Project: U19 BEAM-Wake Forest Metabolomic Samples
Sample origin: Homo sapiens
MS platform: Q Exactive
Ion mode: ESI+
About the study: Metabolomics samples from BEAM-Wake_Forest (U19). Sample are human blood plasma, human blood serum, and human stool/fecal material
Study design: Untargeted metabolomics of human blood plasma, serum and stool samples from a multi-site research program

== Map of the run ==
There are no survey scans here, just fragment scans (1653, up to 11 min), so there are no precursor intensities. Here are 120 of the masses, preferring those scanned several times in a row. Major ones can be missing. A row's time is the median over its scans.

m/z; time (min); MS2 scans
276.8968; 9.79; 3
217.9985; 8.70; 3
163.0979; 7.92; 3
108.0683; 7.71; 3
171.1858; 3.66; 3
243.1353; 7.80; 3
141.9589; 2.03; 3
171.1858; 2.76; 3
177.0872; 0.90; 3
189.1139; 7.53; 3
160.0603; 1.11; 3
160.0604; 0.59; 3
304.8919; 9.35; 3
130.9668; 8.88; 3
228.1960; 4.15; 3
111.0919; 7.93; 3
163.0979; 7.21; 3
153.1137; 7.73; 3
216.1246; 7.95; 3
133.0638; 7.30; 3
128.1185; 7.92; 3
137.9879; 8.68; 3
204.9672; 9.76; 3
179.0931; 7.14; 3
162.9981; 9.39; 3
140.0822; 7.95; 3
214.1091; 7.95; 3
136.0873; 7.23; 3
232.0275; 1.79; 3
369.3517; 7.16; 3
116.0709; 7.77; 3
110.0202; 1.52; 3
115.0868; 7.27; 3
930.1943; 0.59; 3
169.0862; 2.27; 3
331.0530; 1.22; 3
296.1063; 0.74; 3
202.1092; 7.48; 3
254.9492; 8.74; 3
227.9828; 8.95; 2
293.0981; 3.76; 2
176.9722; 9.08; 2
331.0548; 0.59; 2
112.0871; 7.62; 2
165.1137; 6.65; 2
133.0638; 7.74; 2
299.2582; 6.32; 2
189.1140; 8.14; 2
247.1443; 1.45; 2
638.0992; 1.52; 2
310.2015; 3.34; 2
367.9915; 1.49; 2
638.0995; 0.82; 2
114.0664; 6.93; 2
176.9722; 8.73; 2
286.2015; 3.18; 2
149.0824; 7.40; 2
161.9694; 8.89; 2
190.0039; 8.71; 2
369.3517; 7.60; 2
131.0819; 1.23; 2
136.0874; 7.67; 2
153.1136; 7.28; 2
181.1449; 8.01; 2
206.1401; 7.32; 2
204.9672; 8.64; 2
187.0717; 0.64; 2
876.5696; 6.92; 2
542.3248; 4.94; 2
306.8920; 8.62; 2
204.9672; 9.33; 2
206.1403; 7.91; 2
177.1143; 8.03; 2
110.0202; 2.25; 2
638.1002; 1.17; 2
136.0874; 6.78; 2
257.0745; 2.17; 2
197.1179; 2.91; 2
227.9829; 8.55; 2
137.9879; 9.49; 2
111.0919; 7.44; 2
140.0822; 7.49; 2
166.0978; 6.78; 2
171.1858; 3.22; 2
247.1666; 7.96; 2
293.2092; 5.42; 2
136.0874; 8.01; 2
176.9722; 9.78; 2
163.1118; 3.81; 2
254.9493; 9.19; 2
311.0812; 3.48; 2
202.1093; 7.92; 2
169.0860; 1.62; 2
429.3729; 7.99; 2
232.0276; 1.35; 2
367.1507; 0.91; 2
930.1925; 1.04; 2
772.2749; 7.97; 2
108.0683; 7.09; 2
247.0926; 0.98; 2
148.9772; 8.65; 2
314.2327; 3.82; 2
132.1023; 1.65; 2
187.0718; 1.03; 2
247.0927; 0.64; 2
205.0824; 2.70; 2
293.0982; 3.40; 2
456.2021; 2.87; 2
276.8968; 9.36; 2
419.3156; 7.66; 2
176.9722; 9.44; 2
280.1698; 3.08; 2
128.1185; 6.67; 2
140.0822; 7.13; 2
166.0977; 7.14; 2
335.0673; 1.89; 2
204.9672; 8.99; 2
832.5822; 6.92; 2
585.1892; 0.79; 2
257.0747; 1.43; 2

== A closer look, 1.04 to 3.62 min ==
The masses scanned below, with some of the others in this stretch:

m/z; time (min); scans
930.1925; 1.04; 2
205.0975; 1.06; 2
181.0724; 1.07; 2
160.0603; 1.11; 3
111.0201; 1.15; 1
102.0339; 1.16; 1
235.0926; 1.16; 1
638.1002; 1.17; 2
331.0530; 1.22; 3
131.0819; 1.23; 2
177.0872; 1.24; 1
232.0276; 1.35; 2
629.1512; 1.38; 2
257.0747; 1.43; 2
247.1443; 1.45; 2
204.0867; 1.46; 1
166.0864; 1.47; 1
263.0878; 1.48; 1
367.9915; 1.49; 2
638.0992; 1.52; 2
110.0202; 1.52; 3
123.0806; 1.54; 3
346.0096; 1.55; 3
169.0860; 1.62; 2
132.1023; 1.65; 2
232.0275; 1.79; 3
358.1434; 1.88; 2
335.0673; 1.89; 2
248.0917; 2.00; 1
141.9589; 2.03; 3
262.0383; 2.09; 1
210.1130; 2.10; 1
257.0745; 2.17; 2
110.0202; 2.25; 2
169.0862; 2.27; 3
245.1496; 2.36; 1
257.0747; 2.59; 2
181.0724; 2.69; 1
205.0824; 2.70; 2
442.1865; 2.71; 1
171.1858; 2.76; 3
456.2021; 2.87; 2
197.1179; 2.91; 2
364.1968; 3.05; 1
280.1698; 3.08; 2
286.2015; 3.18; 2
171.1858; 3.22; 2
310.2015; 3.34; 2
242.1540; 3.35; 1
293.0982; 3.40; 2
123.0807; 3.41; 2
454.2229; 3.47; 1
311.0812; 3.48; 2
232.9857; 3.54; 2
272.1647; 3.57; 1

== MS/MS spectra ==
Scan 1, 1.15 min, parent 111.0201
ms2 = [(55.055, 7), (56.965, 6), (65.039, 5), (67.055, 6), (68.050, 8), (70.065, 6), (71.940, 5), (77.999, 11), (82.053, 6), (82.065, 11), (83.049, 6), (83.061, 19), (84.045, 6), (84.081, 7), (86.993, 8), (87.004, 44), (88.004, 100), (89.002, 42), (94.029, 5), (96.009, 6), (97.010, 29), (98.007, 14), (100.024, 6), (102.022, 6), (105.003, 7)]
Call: Unassigned.

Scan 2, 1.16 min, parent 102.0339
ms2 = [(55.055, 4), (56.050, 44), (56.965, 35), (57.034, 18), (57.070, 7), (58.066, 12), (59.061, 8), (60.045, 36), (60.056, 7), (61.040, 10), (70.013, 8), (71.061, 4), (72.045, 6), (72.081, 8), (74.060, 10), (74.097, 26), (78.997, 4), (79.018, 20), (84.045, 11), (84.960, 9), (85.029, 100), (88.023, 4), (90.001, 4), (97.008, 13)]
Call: Unknown.

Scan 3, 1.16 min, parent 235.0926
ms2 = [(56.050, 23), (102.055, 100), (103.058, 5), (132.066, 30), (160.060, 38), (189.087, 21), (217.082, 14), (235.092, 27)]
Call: [M+H]+ of C8H14N2O6, probably Ethylenediaminetriacetic acid, O=C(O)CNCCN(CC(=O)O)CC(=O)O. Confidence 0.71. Class: Carboxylic acids and derivatives.
Possible structures for C8H14N2O6 [M+H]+ (probability): 71% Ethylenediaminetriacetic acid, O=C(O)CNCCN(CC(=O)O)CC(=O)O; 29% something else
Annotated peaks: m/z 235.092 precursor; m/z 217.082 C8H13N2O5+ loss of H2O; m/z 189.087 C7H13N2O4+ loss of CH2O2; m/z 160.060 C6H10NO4+ (*CCN(CC(=O)O)CC(=O)O); m/z 132.066 C5H10NO3+ loss of C3H5NO3; m/z 102.055 C4H8NO2+ (*CCNCC(=O)O); m/z 56.050 C3H6N+ loss of C5H9NO6

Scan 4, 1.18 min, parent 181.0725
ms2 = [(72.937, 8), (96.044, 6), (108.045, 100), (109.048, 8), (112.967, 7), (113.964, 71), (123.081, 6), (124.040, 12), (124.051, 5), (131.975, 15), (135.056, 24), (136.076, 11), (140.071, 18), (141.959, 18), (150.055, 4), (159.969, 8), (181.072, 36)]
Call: Tentatively Theophylline, Cn1c(=O)c2[nH]cnc2n(C)c1=O (C7H8N4O2, [M+H]+).

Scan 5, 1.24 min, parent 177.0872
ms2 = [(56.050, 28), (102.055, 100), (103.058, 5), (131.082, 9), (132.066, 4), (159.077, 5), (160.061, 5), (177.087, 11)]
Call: [M+H]+ of C6H12N2O4, probably Ethylenediaminediacetic acid, O=C(O)CNCCNCC(=O)O. Confidence 0.72.
Possible structures for C6H12N2O4 [M+H]+ (probability): 72% Ethylenediaminediacetic acid, O=C(O)CNCCNCC(=O)O; 11% 2-[2-aminoethyl(carboxymethyl)amino]acetic acid, NCCN(CC(=O)O)CC(=O)O; 17% something else
Annotated peaks: m/z 177.087 precursor; m/z 160.061 C6H10NO4+ loss of NH3; m/z 159.077 C6H11N2O3+ loss of H2O; m/z 132.066 C5H10NO3+ loss of CH3NO; m/z 131.082 C5H11N2O2+ loss of CH2O2; m/z 102.055 C4H8NO2+ (*CCNCC(=O)O); m/z 56.050 C3H6N+ loss of C3H7NO4

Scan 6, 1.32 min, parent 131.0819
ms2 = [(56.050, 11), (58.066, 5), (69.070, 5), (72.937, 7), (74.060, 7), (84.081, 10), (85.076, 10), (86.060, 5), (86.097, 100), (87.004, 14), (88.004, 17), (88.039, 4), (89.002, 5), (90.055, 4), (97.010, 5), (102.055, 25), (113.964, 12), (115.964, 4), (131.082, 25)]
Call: C5H11N2O2+; most likely C5H10N2O2 as [M+H]+. No structure assigned. Some main peaks are unassigned, so the spectrum may be mixed.

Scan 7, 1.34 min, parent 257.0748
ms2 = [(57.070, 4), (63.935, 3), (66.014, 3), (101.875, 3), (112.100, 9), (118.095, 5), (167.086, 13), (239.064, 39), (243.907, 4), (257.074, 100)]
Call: C14H13N2OS+; most likely C14H12N2OS as [M+H]+. No structure assigned. A better scan would help confirm this. Confidence 0.83.
Possible structures for C14H12N2OS [M+H]+ (probability): 8% [2-amino-5-(1,3-benzothiazol-2-yl)phenyl]methanol, Nc1ccc(-c2nc3ccccc3s2)cc1CO; 7% OCc1nc2ccc(Sc3ccccc3)cc2[nH]1 (in silico); 85% something else
Annotated peaks: m/z 257.074 precursor; m/z 239.064 C14H11N2S+ loss of H2O; m/z 167.086 C13H11+ loss of CH2N2OS

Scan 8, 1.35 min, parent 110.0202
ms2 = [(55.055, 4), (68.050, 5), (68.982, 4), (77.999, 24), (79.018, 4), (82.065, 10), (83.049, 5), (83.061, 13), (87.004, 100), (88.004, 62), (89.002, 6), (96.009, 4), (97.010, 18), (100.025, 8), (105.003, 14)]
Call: Reads as inorganic or metal-containing ion. Confidence 0.91.

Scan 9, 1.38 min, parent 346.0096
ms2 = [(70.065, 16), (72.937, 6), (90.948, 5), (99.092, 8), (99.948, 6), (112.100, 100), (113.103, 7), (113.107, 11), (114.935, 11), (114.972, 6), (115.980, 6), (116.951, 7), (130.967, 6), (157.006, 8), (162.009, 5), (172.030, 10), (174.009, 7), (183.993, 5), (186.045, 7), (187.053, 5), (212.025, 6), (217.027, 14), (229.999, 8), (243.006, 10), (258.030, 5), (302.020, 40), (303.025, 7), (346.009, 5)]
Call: Neutral losses: CO2 to 302.020. Low-mass fragments fit 113.107 C6H13N2+, 99.092 C5H11N2+, 70.065 C4H8N+. Possible markers: 70.065 (proline immonium).

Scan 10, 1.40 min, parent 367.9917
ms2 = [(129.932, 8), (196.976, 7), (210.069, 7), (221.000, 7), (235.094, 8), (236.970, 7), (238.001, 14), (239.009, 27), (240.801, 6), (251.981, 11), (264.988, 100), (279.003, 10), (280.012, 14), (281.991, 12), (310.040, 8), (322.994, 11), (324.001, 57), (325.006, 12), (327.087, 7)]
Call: Reads as iron adduct ion (FeC9H14NO11+). Confidence 0.81.

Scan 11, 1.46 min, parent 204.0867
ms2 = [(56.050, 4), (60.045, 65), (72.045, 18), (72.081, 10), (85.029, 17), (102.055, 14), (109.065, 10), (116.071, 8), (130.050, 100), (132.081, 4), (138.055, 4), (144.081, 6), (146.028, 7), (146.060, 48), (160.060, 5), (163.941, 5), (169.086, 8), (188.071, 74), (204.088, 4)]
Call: Best ion formula, uncertain: C8H14NO5+. Another ion of the same compound would help confirm this. Confidence 0.64.
Annotated peaks: m/z 204.088 precursor; m/z 160.060 C6H10NO4+ loss of C2H4O; m/z 138.055 C7H8NO2+; m/z 130.050 C5H8NO3+ loss of C3H6O2; m/z 116.071 C5H10NO2+ loss of C3H4O3; m/z 109.065 C7H9O+ loss of CH5NO4; m/z 102.055 C4H8NO2+ loss of C4H6O3; m/z 85.029 C4H5O2+ loss of C4H9NO3; m/z 72.081 C4H10N+ loss of C4H4O5; m/z 72.045 C3H6NO+ loss of C5H8O4; m/z 60.045 C2H6NO+ loss of C6H8O4; m/z 56.050 C3H6N+ loss of C5H8O5

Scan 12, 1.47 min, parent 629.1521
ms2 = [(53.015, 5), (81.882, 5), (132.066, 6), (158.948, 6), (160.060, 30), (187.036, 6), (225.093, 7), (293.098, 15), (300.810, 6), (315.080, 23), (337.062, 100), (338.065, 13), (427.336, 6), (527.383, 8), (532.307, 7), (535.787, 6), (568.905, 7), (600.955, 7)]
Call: Low-mass fragments fit 160.060 C6H10NO4+, 132.066 C5H10NO3+.

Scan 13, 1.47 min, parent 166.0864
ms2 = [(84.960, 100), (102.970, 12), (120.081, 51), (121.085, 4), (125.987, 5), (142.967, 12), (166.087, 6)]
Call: The ion is C9H12NO2+. Some main peaks are unassigned, so the spectrum may be mixed.

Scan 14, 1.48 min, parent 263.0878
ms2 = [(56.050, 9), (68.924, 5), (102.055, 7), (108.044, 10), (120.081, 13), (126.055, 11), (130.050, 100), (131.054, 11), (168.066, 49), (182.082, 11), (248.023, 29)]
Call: Best ion formula, uncertain: C9H15N2O7+. The call may need more than this one scan. Confidence 0.69.
Possible structures for C9H14N2O7 [M+H]+ (probability): 14% O=CN(CCN(CC(=O)O)CC(=O)O)CC(=O)O (in silico); 86% something else
Annotated peaks: m/z 168.066 C8H10NO3+ loss of CH5NO4; m/z 130.050 C5H8NO3+ loss of C4H7NO4; m/z 126.055 C6H8NO2+ loss of C3H7NO5; m/z 120.081 C8H10N+ loss of CH5NO7; m/z 108.044 C6H6NO+ loss of C3H9NO6; m/z 102.055 C4H8NO2+ loss of C5H7NO5; m/z 56.050 C3H6N+

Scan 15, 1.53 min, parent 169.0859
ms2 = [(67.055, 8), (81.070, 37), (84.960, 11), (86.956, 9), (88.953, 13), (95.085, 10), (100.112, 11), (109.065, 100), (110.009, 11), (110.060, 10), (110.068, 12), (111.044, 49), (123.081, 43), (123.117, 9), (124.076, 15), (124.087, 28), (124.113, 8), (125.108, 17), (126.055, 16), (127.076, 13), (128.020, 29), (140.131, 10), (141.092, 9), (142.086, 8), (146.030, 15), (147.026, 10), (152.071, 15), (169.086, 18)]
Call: C9H13O3+; most likely C9H12O3 as [M+H]+. No structure assigned. Confidence 0.83.
Possible structures for C9H12O3 [M+H]+ (probability): 19% 3,5-dimethyl-5-(2-oxopropyl)furan-2-one, CC(=O)CC1(C)C=C(C)C(=O)O1; 8% 3-methyl-2-(3-oxobutyl)-2H-furan-5-one, CC(=O)CCC1OC(=O)C=C1C; 7% CC(=O)CCC1=C(C)COC1=O (in silico); 3% CC(=O)CC1OC(=O)C(C)=C1C (in silico); 63% something else
Annotated peaks: m/z 169.086 precursor; m/z 141.092 C8H13O2+ loss of CO; m/z 127.076 C7H11O2+ loss of C2H2O; m/z 123.081 C8H11O+ loss of CH2O2; m/z 111.044 C6H7O2+ loss of C3H6O; m/z 109.065 C7H9O+ loss of C2H4O2; m/z 95.085 C7H11+ loss of C2H2O3; m/z 81.070 C6H9+ loss of C3H4O3; m/z 67.055 C5H7+ loss of C4H6O3

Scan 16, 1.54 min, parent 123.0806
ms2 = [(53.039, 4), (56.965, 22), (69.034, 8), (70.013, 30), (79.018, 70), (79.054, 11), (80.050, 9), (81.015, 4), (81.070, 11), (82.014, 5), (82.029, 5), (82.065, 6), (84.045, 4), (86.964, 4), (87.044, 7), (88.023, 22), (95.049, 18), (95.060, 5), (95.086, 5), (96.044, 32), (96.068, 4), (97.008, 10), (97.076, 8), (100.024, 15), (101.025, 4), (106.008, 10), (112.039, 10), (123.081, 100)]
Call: C8H11O+; most likely C8H10O as [M+H]+. No structure assigned.

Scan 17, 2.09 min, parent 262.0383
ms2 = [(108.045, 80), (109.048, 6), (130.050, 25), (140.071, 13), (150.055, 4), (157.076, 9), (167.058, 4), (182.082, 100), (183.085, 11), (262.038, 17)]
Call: C9H12NO6S+; most likely C9H11NO6S as [M+H]+. No structure assigned. Confidence 0.90. Class: Organic sulfuric acids and derivatives. A better scan would help confirm this.
Annotated peaks: m/z 262.038 precursor; m/z 182.082 C9H12NO3+ loss of SO3; m/z 150.055 C8H8NO2+ loss of CH4O4S; m/z 140.071 C7H10NO2+ loss of C2H2O4S; m/z 130.050 C5H8NO3+ loss of C4H4O3S; m/z 108.045 C6H6NO+ loss of C3H6O5S

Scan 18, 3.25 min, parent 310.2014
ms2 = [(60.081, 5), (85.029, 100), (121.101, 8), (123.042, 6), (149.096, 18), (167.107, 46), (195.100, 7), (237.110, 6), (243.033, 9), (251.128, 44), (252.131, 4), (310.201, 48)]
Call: Fragments are those of a acylcarnitine. Mass fits CAR 10:3, C17H27NO4, as [M+H]+.
Annotated peaks: m/z 310.201 precursor; m/z 251.128 C14H19O4+ loss of C3H9N; m/z 167.107 C10H15O2+ loss of C7H13NO2; m/z 149.096 C10H13O+ loss of C7H15NO3; m/z 121.101 C9H13+ loss of C8H15NO4; m/z 85.029 C4H5O2+; m/z 60.081 C3H10N+

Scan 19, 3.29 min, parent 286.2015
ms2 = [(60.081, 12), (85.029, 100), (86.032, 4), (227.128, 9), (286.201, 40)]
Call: The ion is C15H28NO4+. Confidence 1.00.
Annotated peaks: m/z 286.201 precursor; m/z 227.128 C12H19O4+ loss of C3H9N; m/z 85.029 C4H5O2+; m/z 60.081 C3H10N+

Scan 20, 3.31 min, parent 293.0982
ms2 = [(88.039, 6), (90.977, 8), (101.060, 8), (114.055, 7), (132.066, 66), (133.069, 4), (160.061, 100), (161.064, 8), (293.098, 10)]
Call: Neutral formula C10H16N2O8 ([M+H]+); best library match EDTA, SMILES O=C(O)CN(CCN(CC(=O)O)CC(=O)O)CC(=O)O.
Annotated peaks: m/z 293.098 precursor; m/z 160.061 C6H10NO4+ (*CCN(CC(=O)O)CC(=O)O); m/z 132.066 C5H10NO3+ loss of C5H7NO5; m/z 114.055 C5H8NO2+ loss of C5H9NO6; m/z 88.039 C3H6NO2+

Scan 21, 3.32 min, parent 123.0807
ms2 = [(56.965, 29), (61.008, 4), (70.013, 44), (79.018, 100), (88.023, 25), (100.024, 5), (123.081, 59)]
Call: C8H11O+; most likely C8H10O as [M+H]+. No structure assigned. Confidence 0.98.
Annotated peaks: m/z 123.081 precursor; m/z 79.018 C5H3O+ loss of C3H8

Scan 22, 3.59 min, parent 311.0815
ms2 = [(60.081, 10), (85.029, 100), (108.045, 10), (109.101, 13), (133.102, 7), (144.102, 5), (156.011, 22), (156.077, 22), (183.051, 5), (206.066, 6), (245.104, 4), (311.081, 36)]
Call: C12H15N4O4S+; most likely C12H14N4O4S as [M+H]+. No structure assigned. Confidence 0.98. Class: Benzene and substituted derivatives.
Possible structures for C12H14N4O4S [M+H]+ (probability): 27% Sulfadimethoxine, COc1cc(NS(=O)(=O)c2ccc(N)cc2)nc(OC)n1; 22% Sulfadoxine, COc1ncnc(NS(=O)(=O)c2ccc(N)cc2)c1OC; 14% sulphamoprine, COc1cc(OC)nc(NS(=O)(=O)c2ccc(N)cc2)n1; 37% something else
Annotated peaks: m/z 311.081 precursor; m/z 245.104 C12H13N4O2+ loss of H2O2S; m/z 183.051 C6H7N4O3+ loss of C6H8OS; m/z 156.077 C6H10N3O2+ loss of C6H5NO2S; m/z 156.011 C6H6NO2S+ loss of C6H9N3O2; m/z 133.102 C10H13+ loss of C2H2N4O4S; m/z 109.101 C8H13+; m/z 108.045 C6H6NO+; m/z 85.029 C4H5O2+; m/z 60.081 C3H10N+

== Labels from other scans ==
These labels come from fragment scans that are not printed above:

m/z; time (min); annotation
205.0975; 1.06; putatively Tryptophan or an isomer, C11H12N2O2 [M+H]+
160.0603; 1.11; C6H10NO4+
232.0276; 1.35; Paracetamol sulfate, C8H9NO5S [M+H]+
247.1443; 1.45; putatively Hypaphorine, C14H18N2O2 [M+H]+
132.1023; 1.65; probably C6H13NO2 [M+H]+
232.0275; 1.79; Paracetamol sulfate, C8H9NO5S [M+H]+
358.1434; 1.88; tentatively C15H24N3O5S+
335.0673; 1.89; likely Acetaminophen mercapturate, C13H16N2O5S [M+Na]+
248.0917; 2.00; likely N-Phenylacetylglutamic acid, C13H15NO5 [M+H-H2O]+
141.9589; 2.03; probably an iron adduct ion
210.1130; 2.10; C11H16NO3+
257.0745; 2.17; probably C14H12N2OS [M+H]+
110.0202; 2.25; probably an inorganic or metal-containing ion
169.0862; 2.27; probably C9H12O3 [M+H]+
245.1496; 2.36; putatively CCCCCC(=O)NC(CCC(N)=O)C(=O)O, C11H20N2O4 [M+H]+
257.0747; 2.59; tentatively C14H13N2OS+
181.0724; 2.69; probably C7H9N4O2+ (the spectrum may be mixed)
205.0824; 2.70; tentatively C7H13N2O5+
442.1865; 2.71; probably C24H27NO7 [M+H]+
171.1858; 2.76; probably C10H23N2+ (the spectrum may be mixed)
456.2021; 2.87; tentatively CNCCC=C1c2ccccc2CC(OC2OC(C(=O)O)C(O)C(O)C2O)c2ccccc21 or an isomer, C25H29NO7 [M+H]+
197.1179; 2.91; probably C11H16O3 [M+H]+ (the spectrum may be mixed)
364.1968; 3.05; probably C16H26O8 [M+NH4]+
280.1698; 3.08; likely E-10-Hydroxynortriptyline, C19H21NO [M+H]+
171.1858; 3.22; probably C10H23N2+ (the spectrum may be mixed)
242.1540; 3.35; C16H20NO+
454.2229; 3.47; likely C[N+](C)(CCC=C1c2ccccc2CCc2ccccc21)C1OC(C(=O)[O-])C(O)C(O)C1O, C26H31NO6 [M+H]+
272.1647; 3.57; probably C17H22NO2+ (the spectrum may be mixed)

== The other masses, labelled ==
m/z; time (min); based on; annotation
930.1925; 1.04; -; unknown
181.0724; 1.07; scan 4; tentatively Theophylline, C7H8N4O2 [M+H]+
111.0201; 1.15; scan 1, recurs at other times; unknown (perhaps background, or a peak's tail)
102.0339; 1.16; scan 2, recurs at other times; unknown (perhaps background, or a peak's tail)
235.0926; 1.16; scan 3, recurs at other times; likely Ethylenediaminetriacetic acid, C8H14N2O6 [M+H]+ (perhaps background, or a peak's tail)
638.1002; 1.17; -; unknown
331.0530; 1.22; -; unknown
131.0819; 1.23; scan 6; probably C5H10N2O2 [M+H]+ (the spectrum may be mixed)
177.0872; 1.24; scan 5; likely Ethylenediaminediacetic acid, C6H12N2O4 [M+H]+
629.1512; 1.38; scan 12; unknown
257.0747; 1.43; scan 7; probably C14H12N2OS [M+H]+
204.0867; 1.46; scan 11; tentatively C8H14NO5+
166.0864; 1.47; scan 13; probably C9H12NO2+ (the spectrum may be mixed)
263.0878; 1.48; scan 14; tentatively C9H15N2O7+
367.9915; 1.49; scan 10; probably an iron adduct ion
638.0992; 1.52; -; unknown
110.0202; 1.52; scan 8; probably an inorganic or metal-containing ion
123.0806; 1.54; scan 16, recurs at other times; probably C8H10O [M+H]+ (perhaps background, or a peak's tail)
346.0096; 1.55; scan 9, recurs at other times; unknown (perhaps background, or a peak's tail)
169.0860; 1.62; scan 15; probably C9H12O3 [M+H]+
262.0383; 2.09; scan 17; probably C9H11NO6S [M+H]+
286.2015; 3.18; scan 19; C15H28NO4+
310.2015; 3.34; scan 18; CAR 10:3, C17H27NO4 [M+H]+
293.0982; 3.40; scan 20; putatively EDTA, C10H16N2O8 [M+H]+, usually a lab contaminant
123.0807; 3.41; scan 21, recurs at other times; probably C8H10O [M+H]+ (perhaps background, or a peak's tail)
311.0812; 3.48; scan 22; probably C12H14N4O4S [M+H]+
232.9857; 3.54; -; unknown